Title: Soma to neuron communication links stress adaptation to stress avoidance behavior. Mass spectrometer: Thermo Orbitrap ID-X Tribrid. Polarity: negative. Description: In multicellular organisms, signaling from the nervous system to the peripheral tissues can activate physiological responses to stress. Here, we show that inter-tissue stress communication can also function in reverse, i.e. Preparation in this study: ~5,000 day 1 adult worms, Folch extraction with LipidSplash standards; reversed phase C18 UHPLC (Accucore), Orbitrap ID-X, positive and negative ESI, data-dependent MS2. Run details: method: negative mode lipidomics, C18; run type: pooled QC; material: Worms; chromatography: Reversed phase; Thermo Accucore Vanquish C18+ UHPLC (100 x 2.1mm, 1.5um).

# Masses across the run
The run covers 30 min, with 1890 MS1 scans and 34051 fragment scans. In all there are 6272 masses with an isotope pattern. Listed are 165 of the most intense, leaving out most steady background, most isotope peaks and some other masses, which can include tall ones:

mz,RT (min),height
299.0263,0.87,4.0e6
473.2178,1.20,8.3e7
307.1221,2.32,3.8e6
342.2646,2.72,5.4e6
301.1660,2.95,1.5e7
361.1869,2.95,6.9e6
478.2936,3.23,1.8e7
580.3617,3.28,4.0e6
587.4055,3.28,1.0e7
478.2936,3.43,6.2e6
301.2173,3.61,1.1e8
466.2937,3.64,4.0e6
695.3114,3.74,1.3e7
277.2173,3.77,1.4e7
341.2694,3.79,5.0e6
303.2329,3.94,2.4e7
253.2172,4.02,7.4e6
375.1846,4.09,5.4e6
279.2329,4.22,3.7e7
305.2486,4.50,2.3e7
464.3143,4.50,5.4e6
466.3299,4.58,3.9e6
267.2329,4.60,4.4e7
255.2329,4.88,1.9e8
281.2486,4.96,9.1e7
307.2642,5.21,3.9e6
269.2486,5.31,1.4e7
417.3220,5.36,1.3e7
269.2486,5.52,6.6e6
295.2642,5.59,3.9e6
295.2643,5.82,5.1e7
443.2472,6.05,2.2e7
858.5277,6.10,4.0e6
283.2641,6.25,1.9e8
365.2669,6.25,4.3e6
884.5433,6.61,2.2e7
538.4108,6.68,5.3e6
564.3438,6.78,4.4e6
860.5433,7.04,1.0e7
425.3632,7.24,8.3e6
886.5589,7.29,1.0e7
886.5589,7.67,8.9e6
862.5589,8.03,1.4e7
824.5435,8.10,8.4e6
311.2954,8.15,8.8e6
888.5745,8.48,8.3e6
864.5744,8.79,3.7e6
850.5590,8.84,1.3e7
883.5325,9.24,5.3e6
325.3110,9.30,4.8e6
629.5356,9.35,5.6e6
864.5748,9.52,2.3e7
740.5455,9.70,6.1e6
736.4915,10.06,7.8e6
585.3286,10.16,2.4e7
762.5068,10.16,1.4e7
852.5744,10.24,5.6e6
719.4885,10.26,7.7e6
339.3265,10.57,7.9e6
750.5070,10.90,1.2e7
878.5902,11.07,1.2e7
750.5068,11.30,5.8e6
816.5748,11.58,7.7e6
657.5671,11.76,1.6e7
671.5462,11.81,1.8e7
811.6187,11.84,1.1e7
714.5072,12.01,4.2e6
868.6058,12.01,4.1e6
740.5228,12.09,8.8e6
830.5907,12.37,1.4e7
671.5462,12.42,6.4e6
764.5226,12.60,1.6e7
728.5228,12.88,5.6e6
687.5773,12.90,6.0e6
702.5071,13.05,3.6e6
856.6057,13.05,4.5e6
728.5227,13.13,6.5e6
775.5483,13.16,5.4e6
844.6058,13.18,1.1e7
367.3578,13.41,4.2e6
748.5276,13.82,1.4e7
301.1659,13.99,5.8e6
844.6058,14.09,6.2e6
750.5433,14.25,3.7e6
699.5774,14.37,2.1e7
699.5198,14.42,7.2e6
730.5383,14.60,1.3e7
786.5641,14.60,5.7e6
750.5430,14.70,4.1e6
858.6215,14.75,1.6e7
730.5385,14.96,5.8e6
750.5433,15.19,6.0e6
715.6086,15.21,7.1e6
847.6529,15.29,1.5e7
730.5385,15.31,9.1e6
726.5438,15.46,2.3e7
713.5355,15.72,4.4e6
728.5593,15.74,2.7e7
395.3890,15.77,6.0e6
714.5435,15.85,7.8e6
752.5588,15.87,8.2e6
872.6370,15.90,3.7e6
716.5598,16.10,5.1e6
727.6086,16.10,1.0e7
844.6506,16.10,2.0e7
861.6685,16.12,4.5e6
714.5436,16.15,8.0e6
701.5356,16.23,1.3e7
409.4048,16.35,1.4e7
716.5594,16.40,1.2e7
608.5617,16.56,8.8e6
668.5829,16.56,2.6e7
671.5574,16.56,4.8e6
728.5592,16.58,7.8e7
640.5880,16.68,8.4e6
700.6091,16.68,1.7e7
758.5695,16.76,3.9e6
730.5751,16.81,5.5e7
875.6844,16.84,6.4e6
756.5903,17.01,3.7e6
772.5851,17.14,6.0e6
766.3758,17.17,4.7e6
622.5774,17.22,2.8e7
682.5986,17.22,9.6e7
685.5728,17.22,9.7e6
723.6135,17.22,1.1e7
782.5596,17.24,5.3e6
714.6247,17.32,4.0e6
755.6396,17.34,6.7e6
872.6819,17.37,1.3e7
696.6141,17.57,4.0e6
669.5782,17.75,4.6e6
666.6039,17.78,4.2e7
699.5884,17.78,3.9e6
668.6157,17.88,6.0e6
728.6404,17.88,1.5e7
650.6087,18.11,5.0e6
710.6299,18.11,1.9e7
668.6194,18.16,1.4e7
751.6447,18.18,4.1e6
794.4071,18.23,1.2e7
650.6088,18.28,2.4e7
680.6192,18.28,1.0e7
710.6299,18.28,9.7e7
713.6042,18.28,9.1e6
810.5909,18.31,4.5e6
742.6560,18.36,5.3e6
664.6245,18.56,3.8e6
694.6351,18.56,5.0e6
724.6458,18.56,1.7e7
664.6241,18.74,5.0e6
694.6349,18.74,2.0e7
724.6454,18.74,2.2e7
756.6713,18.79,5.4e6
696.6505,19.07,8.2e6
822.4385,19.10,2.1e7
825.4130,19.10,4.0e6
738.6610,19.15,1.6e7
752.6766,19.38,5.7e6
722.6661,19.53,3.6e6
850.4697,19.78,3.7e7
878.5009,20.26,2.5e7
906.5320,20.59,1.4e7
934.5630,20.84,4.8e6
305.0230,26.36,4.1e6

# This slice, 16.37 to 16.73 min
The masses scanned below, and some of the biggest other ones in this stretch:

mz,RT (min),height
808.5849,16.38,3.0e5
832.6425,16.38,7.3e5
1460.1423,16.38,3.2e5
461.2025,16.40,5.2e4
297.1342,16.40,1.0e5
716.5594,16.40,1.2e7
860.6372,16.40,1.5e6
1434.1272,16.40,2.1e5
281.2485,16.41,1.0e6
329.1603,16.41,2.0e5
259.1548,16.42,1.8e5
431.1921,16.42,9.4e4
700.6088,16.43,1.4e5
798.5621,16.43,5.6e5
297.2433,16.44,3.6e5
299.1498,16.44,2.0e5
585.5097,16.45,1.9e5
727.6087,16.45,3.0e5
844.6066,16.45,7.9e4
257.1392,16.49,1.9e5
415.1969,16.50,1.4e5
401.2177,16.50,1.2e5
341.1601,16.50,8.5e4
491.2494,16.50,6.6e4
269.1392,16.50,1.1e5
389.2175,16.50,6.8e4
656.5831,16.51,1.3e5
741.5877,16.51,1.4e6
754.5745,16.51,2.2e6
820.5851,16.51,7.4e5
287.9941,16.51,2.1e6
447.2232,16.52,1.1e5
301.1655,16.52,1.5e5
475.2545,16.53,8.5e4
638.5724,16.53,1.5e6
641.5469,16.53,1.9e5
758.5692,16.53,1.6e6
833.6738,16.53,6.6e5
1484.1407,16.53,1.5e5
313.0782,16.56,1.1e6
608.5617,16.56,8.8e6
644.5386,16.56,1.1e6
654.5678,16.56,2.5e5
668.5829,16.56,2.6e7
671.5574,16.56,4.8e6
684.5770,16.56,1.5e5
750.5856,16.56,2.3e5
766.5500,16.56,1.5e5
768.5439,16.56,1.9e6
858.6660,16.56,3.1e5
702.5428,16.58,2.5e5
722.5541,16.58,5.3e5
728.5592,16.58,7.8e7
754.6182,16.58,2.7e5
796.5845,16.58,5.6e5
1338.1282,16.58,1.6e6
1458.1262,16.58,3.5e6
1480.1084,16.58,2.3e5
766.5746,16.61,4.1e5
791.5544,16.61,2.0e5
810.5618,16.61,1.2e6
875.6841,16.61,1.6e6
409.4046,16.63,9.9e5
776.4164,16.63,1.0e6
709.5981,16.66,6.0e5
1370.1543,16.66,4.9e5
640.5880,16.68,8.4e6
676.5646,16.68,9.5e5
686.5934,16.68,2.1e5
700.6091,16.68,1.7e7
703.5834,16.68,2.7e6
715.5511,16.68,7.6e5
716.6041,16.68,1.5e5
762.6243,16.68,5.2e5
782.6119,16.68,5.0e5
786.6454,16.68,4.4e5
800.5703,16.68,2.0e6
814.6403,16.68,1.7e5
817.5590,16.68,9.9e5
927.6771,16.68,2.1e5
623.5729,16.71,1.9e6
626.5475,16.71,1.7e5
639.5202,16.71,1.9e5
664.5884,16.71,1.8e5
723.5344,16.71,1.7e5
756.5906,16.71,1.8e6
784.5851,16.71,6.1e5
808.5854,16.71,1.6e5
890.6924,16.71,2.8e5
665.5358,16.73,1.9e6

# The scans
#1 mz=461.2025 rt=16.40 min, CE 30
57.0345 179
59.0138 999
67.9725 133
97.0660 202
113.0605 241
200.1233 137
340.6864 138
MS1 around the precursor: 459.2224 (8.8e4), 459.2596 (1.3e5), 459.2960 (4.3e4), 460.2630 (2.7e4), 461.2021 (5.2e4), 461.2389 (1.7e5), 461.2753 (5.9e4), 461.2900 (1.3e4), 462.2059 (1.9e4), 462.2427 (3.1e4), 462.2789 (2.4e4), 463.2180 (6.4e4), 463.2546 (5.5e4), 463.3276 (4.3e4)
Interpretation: The ion is C21H33O11-. This scan alone may not settle the call. Confidence 0.97. The spectrum may be mixed.

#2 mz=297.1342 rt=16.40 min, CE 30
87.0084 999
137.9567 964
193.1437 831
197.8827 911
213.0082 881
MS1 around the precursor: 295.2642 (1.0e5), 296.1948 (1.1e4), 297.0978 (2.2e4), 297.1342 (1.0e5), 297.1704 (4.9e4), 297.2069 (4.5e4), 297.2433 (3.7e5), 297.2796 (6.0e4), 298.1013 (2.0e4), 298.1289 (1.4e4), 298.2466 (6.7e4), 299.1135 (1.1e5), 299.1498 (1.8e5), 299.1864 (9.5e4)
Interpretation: Best ion formula, uncertain: C15H21O6-. This scan alone may not settle the call. The spectrum may be mixed.

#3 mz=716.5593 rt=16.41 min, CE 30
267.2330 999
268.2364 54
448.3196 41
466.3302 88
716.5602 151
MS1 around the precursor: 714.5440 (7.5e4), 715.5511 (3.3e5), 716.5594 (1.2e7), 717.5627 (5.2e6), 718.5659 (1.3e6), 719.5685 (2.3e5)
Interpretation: Assigned ions: 466.3302 C23H49NO6P-, 448.3196 C23H47NO5P-, 267.2330 C17H31O2-. C40H79NO7P-; most likely C40H80NO7P as [M-H]-. No structure assigned. Confidence 0.99. Class: Glycerophospholipids.

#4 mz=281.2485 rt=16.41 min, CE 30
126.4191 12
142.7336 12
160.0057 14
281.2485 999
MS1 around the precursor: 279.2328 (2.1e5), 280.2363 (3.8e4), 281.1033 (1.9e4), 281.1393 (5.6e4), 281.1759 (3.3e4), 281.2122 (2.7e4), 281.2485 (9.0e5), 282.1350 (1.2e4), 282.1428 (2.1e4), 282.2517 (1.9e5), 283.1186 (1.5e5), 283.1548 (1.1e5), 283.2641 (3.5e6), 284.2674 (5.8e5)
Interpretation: Best ion formula, uncertain: C18H33O2-. This scan alone may not settle the call.

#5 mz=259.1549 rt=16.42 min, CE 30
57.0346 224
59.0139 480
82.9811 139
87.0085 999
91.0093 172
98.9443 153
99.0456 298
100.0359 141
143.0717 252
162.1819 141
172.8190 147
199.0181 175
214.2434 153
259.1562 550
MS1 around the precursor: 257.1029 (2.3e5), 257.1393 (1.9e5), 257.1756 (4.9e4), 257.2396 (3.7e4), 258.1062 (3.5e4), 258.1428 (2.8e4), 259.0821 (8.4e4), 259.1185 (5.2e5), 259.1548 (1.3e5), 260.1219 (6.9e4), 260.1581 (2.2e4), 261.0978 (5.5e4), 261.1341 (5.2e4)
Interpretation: Assigned ions: 143.0717 C7H11O3-, 99.0456 C5H7O2-, 87.0085 C3H3O3-, 59.0139 C2H3O2-. Best ion formula, uncertain: C13H23O5-. Confidence 0.68. The spectrum may be mixed.

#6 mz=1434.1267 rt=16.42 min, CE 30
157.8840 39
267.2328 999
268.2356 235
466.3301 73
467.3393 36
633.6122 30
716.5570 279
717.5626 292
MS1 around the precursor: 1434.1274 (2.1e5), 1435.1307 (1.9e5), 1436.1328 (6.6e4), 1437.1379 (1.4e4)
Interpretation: Elutes with scan 3, and together they fit one molecule, C40H80NO7P, as [M-H]- there and [2M-H]- here. Tentatively the lipid PE O-35:1 (C40H80NO7P, [2M-H]-). This ion alone may not settle the call. Confidence 0.59.

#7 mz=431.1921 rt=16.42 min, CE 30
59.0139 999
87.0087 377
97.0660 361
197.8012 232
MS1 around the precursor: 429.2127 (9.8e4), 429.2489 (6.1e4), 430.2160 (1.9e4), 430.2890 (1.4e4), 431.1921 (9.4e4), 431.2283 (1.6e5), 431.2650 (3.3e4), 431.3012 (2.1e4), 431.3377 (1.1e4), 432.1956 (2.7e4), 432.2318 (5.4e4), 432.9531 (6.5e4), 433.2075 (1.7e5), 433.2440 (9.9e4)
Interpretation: Fragments: 97.0660 C6H9O-, 87.0087 C3H3O3-, 59.0139 C2H3O2-. Best ion formula, uncertain: C20H31O10-. Confidence 0.83. The spectrum may be mixed.

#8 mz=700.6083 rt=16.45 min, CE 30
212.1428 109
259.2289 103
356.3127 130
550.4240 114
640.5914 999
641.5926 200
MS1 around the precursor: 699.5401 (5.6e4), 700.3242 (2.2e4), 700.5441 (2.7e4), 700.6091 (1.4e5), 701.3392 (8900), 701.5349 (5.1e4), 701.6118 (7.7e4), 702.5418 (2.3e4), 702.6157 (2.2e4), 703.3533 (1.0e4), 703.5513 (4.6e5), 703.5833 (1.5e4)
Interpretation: Best ion formula, uncertain: C41H82NO7-.

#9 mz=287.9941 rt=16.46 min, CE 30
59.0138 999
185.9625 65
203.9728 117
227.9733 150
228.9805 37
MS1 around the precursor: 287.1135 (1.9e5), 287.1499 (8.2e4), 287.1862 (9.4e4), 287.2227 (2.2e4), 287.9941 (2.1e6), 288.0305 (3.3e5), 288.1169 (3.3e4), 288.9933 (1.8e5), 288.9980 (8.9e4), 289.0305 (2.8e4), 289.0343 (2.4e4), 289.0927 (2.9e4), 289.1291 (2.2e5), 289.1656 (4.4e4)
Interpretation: Ranked ion formulas (unconfirmed): C8H8N3O5P2- 0.68; C6H11NO8PS- 0.13. If right, neutral C8H9N3O5P2, [M-H]-. If C8H8N3O5P2-: assigned product ions: 227.9733 C6H4N3O3P2-, 203.9728 C4H4N3O3P2-, 59.0138 C2H3O2-. Losses from the precursor: C2H4O2 to 227.9733.

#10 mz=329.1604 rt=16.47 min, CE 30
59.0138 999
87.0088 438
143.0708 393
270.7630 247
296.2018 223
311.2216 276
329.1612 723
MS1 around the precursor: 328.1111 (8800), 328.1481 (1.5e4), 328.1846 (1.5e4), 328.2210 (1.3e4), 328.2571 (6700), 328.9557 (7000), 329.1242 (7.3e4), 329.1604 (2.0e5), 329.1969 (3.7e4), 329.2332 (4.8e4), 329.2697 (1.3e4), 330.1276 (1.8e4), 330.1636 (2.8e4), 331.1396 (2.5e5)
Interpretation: Best ion formula, uncertain: C16H25O7-. This scan alone may not settle the call. Confidence 0.89.

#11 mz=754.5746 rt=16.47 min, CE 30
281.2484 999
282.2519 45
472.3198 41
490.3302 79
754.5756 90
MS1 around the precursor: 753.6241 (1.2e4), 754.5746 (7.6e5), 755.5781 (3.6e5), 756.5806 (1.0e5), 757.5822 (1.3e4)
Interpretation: Peaks explained: 490.3302 C25H49NO6P-, 281.2484 C18H33O2-. Tentatively the lipid PE O-38:3 (C43H82NO7P, [M-H]-). Confidence 0.54.

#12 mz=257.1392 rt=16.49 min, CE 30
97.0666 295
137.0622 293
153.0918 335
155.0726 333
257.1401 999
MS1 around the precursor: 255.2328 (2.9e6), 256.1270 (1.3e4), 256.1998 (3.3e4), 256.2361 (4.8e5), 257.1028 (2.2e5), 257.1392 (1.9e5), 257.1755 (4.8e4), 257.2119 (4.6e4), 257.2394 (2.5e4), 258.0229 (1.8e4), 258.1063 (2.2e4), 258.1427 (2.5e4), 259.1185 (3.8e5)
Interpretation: Assigned product ions: 153.0918 C9H13O2-, 97.0666 C6H9O-. Best ion formula, uncertain: C13H21O5-. Confidence 0.85. The spectrum may be mixed.

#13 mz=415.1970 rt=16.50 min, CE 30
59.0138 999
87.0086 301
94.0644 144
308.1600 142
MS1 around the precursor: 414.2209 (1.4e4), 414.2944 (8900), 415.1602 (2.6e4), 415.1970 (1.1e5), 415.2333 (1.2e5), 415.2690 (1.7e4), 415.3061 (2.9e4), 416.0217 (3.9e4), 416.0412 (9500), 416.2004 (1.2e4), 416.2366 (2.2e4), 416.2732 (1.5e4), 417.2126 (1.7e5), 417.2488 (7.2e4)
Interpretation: The ion is C20H31O9-. This scan alone may not settle the call. Confidence 0.94. The spectrum may be mixed.

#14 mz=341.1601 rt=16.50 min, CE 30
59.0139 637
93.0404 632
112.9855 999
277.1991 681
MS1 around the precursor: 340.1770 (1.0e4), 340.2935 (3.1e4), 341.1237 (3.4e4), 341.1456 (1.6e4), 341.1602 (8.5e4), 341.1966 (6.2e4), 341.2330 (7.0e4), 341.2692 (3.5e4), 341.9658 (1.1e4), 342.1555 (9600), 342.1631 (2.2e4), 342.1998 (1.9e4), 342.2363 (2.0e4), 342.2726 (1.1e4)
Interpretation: Best ion formula, uncertain: C17H25O7-. The spectrum may be mixed.

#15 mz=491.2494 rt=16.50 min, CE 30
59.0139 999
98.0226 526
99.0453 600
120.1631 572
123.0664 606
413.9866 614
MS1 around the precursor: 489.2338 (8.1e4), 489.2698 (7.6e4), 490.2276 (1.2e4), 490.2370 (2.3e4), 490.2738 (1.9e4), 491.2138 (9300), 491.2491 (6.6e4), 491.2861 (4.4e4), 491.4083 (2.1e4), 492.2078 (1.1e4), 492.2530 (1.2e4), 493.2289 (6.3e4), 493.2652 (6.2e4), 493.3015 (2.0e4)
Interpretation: Best ion formula, uncertain: C23H39O11-. This ion alone may not settle the call. Confidence 0.77. The spectrum may be mixed.

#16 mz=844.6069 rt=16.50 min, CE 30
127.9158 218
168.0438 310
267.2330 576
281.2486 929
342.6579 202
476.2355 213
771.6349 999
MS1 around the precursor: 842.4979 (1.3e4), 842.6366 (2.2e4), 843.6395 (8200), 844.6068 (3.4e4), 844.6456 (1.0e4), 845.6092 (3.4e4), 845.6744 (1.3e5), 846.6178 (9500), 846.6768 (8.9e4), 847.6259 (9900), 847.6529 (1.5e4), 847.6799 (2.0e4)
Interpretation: Assigned ions: 281.2486 C18H33O2-, 267.2330 C17H31O2-, 168.0438 C4H11NO4P-. C46H87NO10P-; most likely C45H86NO8P as [M+HCOO]-. No structure assigned. Confidence 0.74. Class: Glycerophospholipids.

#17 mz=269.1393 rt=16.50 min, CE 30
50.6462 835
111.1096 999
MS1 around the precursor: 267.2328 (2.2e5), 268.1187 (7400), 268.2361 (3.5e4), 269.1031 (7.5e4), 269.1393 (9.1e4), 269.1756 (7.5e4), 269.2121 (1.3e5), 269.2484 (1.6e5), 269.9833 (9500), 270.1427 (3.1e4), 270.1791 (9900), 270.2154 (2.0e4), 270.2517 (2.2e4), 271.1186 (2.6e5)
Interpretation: Best ion formula, uncertain: C14H21O5-. This scan alone may not settle the call. The spectrum may be mixed.

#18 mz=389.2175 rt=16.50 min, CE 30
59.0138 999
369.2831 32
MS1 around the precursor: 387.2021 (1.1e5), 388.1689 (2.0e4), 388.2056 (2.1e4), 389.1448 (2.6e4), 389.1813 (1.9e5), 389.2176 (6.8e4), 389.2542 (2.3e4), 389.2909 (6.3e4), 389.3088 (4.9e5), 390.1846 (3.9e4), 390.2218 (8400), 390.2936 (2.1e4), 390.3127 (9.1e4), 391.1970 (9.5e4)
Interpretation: Best ion formula, uncertain: C19H33O8-. Confidence 0.87. The spectrum may be mixed.

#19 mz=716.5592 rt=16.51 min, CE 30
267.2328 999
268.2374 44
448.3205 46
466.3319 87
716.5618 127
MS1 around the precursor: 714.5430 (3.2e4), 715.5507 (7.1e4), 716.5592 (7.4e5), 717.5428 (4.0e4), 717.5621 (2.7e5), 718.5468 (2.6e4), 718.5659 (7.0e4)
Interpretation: Elutes with scan 6, and together they fit one molecule, C40H80NO7P, as [2M-H]- there and [M-H]- here. That would make the ion C40H79NO7P-.

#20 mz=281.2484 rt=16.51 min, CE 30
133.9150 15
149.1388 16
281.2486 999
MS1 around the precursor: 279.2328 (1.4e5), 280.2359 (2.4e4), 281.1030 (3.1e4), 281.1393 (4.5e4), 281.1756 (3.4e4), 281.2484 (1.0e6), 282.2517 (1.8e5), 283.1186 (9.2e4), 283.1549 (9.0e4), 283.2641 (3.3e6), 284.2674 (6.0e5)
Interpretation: Best ion formula, uncertain: C18H33O2-. This scan alone may not settle the call.

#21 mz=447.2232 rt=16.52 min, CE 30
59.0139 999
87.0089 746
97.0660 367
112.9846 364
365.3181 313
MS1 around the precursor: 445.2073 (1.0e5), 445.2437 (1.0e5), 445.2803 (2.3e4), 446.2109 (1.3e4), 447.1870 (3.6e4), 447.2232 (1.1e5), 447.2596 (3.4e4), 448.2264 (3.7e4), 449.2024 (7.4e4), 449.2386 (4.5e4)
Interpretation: Assigned ions: 97.0660 C6H9O-, 87.0089 C3H3O3-, 59.0139 C2H3O2-. Best ion formula, uncertain: C21H35O10-. Confidence 0.89.

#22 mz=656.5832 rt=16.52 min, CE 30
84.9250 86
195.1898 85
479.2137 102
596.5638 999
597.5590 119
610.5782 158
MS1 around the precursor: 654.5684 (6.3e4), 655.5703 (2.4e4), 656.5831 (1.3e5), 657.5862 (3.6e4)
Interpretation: Assigned ions: 610.5782 C38H76NO4-, 596.5638 C37H74NO4-. Best ion formula, uncertain: C39H78NO6-. Confidence 0.65.

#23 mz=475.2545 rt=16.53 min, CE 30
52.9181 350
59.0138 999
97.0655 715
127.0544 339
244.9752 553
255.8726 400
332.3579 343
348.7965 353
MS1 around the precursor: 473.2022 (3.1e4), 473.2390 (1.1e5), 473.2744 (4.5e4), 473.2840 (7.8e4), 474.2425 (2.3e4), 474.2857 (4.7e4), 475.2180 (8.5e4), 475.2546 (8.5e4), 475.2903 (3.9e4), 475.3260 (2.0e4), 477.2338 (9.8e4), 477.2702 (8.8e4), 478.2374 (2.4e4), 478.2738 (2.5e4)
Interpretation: Best ion formula, uncertain: C23H39O10-. This scan alone may not settle the call. Confidence 0.83. The spectrum may be mixed.

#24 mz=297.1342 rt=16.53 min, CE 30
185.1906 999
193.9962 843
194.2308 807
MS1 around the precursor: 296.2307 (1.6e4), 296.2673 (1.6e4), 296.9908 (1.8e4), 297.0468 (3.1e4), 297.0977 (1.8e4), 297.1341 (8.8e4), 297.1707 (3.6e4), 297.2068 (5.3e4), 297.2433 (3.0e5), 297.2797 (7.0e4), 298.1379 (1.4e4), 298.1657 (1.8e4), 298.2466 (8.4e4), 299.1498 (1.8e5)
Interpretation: Best ion formula, uncertain: C15H21O6-. This scan alone may not settle the call. The spectrum may be mixed.

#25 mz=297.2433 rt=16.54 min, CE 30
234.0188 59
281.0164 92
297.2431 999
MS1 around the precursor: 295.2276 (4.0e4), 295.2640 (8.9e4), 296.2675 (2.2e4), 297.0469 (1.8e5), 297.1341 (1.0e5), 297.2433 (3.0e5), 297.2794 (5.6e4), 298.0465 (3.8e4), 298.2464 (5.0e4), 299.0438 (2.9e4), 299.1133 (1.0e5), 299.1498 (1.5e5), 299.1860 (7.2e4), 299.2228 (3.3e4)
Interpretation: Best ion formula, uncertain: C18H33O3-. This scan alone may not settle the call. The spectrum may be mixed.

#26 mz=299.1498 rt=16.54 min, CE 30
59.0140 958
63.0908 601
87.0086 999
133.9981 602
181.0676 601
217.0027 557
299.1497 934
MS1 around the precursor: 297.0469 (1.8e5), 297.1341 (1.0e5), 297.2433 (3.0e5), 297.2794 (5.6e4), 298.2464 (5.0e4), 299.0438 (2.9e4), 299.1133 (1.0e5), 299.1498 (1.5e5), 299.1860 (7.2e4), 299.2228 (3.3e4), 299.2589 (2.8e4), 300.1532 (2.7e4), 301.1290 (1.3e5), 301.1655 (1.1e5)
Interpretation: Best ion formula, uncertain: C15H23O6-. This scan alone may not settle the call. The spectrum may be mixed.

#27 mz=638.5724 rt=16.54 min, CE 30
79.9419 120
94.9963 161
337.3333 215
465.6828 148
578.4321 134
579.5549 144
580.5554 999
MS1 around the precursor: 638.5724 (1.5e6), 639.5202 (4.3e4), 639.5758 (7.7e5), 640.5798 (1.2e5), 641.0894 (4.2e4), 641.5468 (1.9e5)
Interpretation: The ion is C39H76NO5-. This scan alone may not settle the call. Much of the strong signal is not assigned to this ion.

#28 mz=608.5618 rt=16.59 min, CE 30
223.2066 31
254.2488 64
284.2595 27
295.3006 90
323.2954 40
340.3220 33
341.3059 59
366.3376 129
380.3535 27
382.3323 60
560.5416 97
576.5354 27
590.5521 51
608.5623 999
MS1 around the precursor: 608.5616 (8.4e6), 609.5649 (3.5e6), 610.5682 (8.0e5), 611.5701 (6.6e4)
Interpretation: Fragment formulas: 560.5416 C37H70NO2-, 366.3376 C23H44NO2-, 295.3006 C20H39O-. The ion is C38H74NO4-. Confidence 1.00.

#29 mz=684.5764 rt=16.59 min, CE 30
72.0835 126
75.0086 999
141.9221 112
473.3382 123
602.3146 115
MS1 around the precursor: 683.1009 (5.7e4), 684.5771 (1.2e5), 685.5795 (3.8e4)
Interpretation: Best ion formula, uncertain: C40H78NO7-. This ion alone may not settle the call. Confidence 0.72.

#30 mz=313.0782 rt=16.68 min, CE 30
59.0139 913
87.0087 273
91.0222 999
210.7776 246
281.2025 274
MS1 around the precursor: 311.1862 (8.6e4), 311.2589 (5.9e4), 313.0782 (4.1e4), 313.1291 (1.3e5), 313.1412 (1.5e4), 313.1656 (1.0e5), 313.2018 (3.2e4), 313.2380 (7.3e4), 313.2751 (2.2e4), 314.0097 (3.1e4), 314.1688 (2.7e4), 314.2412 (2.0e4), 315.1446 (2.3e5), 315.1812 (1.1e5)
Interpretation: Ranked ion formulas (unconfirmed): C11H21O6S2- 0.73. If right, neutral C11H22O6S2, [M-H]-. If C11H21O6S2-: fragment formulas: 91.0222 C3H7OS-, 87.0087 C3H3O3-, 59.0139 C2H3O2-. The spectrum may be mixed.

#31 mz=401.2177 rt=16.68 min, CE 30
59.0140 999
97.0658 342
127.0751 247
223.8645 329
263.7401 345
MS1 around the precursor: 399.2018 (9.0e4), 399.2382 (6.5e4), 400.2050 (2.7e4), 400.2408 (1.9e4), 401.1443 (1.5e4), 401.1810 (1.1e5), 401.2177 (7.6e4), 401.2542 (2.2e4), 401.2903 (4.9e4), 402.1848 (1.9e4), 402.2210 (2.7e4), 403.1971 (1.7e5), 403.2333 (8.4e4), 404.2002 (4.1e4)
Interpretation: Fragments: 97.0658 C6H9O-, 59.0140 C2H3O2-. Best ion formula, uncertain: C20H33O8-. Confidence 0.89. The spectrum may be mixed.

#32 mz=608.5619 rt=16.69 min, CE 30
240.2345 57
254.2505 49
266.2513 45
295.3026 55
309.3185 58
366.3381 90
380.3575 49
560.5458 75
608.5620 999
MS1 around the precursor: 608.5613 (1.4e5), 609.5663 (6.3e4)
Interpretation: The ion is C38H74NO4-. This scan alone may not settle the call.

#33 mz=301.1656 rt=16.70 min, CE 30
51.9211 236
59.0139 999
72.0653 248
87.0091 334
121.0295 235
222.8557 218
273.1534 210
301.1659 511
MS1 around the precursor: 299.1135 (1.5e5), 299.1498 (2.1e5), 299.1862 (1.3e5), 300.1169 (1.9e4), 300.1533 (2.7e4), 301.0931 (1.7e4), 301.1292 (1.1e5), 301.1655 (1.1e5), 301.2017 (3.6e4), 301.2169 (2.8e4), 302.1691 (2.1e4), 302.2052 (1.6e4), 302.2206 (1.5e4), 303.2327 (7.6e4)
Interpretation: Assigned product ions: 121.0295 C7H5O2-, 87.0091 C3H3O3-, 59.0139 C2H3O2-. Best ion formula, uncertain: C15H25O6-. Confidence 0.74. The spectrum may be mixed.

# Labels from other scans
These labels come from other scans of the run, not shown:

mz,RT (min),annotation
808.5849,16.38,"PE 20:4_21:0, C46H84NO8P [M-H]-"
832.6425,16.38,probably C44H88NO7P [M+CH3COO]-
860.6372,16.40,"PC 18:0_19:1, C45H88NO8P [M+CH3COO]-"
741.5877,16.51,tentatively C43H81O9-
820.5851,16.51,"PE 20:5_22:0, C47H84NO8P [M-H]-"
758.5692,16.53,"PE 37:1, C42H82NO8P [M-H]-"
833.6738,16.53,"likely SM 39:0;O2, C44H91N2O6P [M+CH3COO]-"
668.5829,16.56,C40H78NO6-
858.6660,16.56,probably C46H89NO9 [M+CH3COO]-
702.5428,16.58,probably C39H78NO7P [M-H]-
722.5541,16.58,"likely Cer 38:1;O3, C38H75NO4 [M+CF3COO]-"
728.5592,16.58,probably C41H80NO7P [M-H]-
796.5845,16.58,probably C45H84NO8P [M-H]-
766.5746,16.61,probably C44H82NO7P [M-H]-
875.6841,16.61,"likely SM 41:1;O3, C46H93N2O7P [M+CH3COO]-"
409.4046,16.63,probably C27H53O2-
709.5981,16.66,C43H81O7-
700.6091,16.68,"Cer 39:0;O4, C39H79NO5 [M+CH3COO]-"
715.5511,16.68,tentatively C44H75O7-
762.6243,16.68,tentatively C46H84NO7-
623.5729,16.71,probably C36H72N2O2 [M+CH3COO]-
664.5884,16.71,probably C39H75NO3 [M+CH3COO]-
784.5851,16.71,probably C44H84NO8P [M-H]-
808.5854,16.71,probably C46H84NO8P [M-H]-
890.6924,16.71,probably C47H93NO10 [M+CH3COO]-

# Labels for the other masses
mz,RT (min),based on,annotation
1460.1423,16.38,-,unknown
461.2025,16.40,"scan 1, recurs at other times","probably C21H33O11- (the spectrum may be mixed) (perhaps background, or a peak's tail)"
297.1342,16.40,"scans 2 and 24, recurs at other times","tentatively C15H21O6- (the spectrum may be mixed) (perhaps background, or a peak's tail)"
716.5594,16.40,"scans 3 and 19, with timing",probably [M-H]- of the molecule that gives 1434.1272 (tentatively PE O-35:1)
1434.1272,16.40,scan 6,"tentatively PE O-35:1, C40H80NO7P [2M-H]-"
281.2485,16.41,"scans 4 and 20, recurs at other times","tentatively C18H33O2- (perhaps background, or a peak's tail)"
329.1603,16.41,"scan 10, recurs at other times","tentatively C16H25O7- (perhaps background, or a peak's tail)"
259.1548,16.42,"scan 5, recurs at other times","tentatively C13H23O5- (the spectrum may be mixed) (perhaps background, or a peak's tail)"
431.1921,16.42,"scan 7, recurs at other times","tentatively C20H31O10- (the spectrum may be mixed) (perhaps background, or a peak's tail)"
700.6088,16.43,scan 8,tentatively C41H82NO7-
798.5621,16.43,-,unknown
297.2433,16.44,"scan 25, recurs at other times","tentatively C18H33O3- (the spectrum may be mixed) (perhaps background, or a peak's tail)"
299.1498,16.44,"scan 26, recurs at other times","tentatively C15H23O6- (the spectrum may be mixed) (perhaps background, or a peak's tail)"
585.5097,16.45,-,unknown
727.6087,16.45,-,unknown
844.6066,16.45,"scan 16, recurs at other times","probably C45H86NO8P [M+HCOO]- (perhaps background, or a peak's tail)"
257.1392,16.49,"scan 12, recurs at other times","tentatively C13H21O5- (the spectrum may be mixed) (perhaps background, or a peak's tail)"
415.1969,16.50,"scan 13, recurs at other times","probably C20H31O9- (the spectrum may be mixed) (perhaps background, or a peak's tail)"
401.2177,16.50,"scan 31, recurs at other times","tentatively C20H33O8- (the spectrum may be mixed) (perhaps background, or a peak's tail)"
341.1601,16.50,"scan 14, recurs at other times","tentatively C17H25O7- (the spectrum may be mixed) (perhaps background, or a peak's tail)"
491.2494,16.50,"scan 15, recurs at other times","tentatively C23H39O11- (the spectrum may be mixed) (perhaps background, or a peak's tail)"
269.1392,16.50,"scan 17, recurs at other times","tentatively C14H21O5- (the spectrum may be mixed) (perhaps background, or a peak's tail)"
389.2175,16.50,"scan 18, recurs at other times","tentatively C19H33O8- (the spectrum may be mixed) (perhaps background, or a peak's tail)"
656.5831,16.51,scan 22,tentatively C39H78NO6-
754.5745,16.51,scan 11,"tentatively PE O-38:3, C43H82NO7P [M-H]-"
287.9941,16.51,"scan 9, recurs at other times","unknown (perhaps background, or a peak's tail)"
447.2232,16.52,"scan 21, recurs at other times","tentatively C21H35O10- (perhaps background, or a peak's tail)"
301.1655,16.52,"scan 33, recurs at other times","tentatively C15H25O6- (the spectrum may be mixed) (perhaps background, or a peak's tail)"
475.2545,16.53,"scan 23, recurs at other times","tentatively C23H39O10- (the spectrum may be mixed) (perhaps background, or a peak's tail)"
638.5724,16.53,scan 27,probably C39H76NO5- (the spectrum may be mixed)
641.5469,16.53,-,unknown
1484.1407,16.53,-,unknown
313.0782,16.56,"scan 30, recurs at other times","unknown (perhaps background, or a peak's tail)"
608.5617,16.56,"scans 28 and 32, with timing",probably [M-H]- of the molecule that gives 722.5541 (likely Cer 38:1;O3)
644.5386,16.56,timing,probably [M+Cl]- of the molecule that gives 722.5541 (likely Cer 38:1;O3)
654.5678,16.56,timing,probably [M+HCOO]- of the molecule that gives 722.5541 (likely Cer 38:1;O3)
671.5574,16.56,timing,probably [M+NO3]- of the molecule that gives 722.5541 (likely Cer 38:1;O3)
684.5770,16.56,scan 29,tentatively C40H78NO7-
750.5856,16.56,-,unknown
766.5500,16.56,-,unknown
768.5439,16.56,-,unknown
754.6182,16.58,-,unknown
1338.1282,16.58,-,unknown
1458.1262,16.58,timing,probably [2M-H]- of the molecule that gives 728.5592 (C41H80NO7P)
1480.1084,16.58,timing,probably [2M+Na-2H]- of the molecule that gives 728.5592 (C41H80NO7P)
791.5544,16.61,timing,probably [M+NO3]- of the molecule that gives 728.5592 (C41H80NO7P)
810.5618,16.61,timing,probably [M-H+CH3COONa]- of the molecule that gives 728.5592 (C41H80NO7P)
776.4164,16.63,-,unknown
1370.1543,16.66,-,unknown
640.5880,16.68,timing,probably [M-H]- of the molecule that gives 700.6091 (Cer 39:0;O4)
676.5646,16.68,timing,probably [M+Cl]- of the molecule that gives 700.6091 (Cer 39:0;O4)
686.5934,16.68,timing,probably [M+HCOO]- of the molecule that gives 700.6091 (Cer 39:0;O4)
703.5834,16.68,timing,probably [M+NO3]- of the molecule that gives 700.6091 (Cer 39:0;O4)
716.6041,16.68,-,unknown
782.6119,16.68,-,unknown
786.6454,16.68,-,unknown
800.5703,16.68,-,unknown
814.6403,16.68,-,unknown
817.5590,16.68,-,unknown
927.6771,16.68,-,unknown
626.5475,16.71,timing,probably [M+NO3]- of the molecule that gives 623.5729 (C36H72N2O2)
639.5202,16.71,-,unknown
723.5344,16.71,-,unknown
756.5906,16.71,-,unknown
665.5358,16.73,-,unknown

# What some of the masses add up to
- At 16.40 min, 2 masses probably come from one molecule, tentatively PE O-35:1 (C40H80NO7P): 1434.1272 [2M-H]- and 716.5594 [M-H]-.
- At 16.58 min, 5 masses probably come from one molecule, likely Cer 38:1;O3 (C38H75NO4): 722.5541 [M+CF3COO]-, 608.5617 [M-H]-, 654.5678 [M+HCOO]-, 644.5386 [M+Cl]- and 671.5574 [M+NO3]-.
- At 16.58 min, 5 masses probably come from one molecule, C41H80NO7P: 728.5592 [M-H]-, 791.5544 [M+NO3]-, 810.5618 [M-H+CH3COONa]-, 1458.1262 [2M-H]- and 1480.1084 [2M+Na-2H]-.
- At 16.68 min, 5 masses probably come from one molecule, Cer 39:0;O4 (C39H79NO5): 700.6091 [M+CH3COO]-, 640.5880 [M-H]-, 686.5934 [M+HCOO]-, 676.5646 [M+Cl]- and 703.5834 [M+NO3]-.
- At 16.71 min, 2 masses probably come from one molecule, C36H72N2O2: 623.5729 [M+CH3COO]- and 626.5475 [M+NO3]-.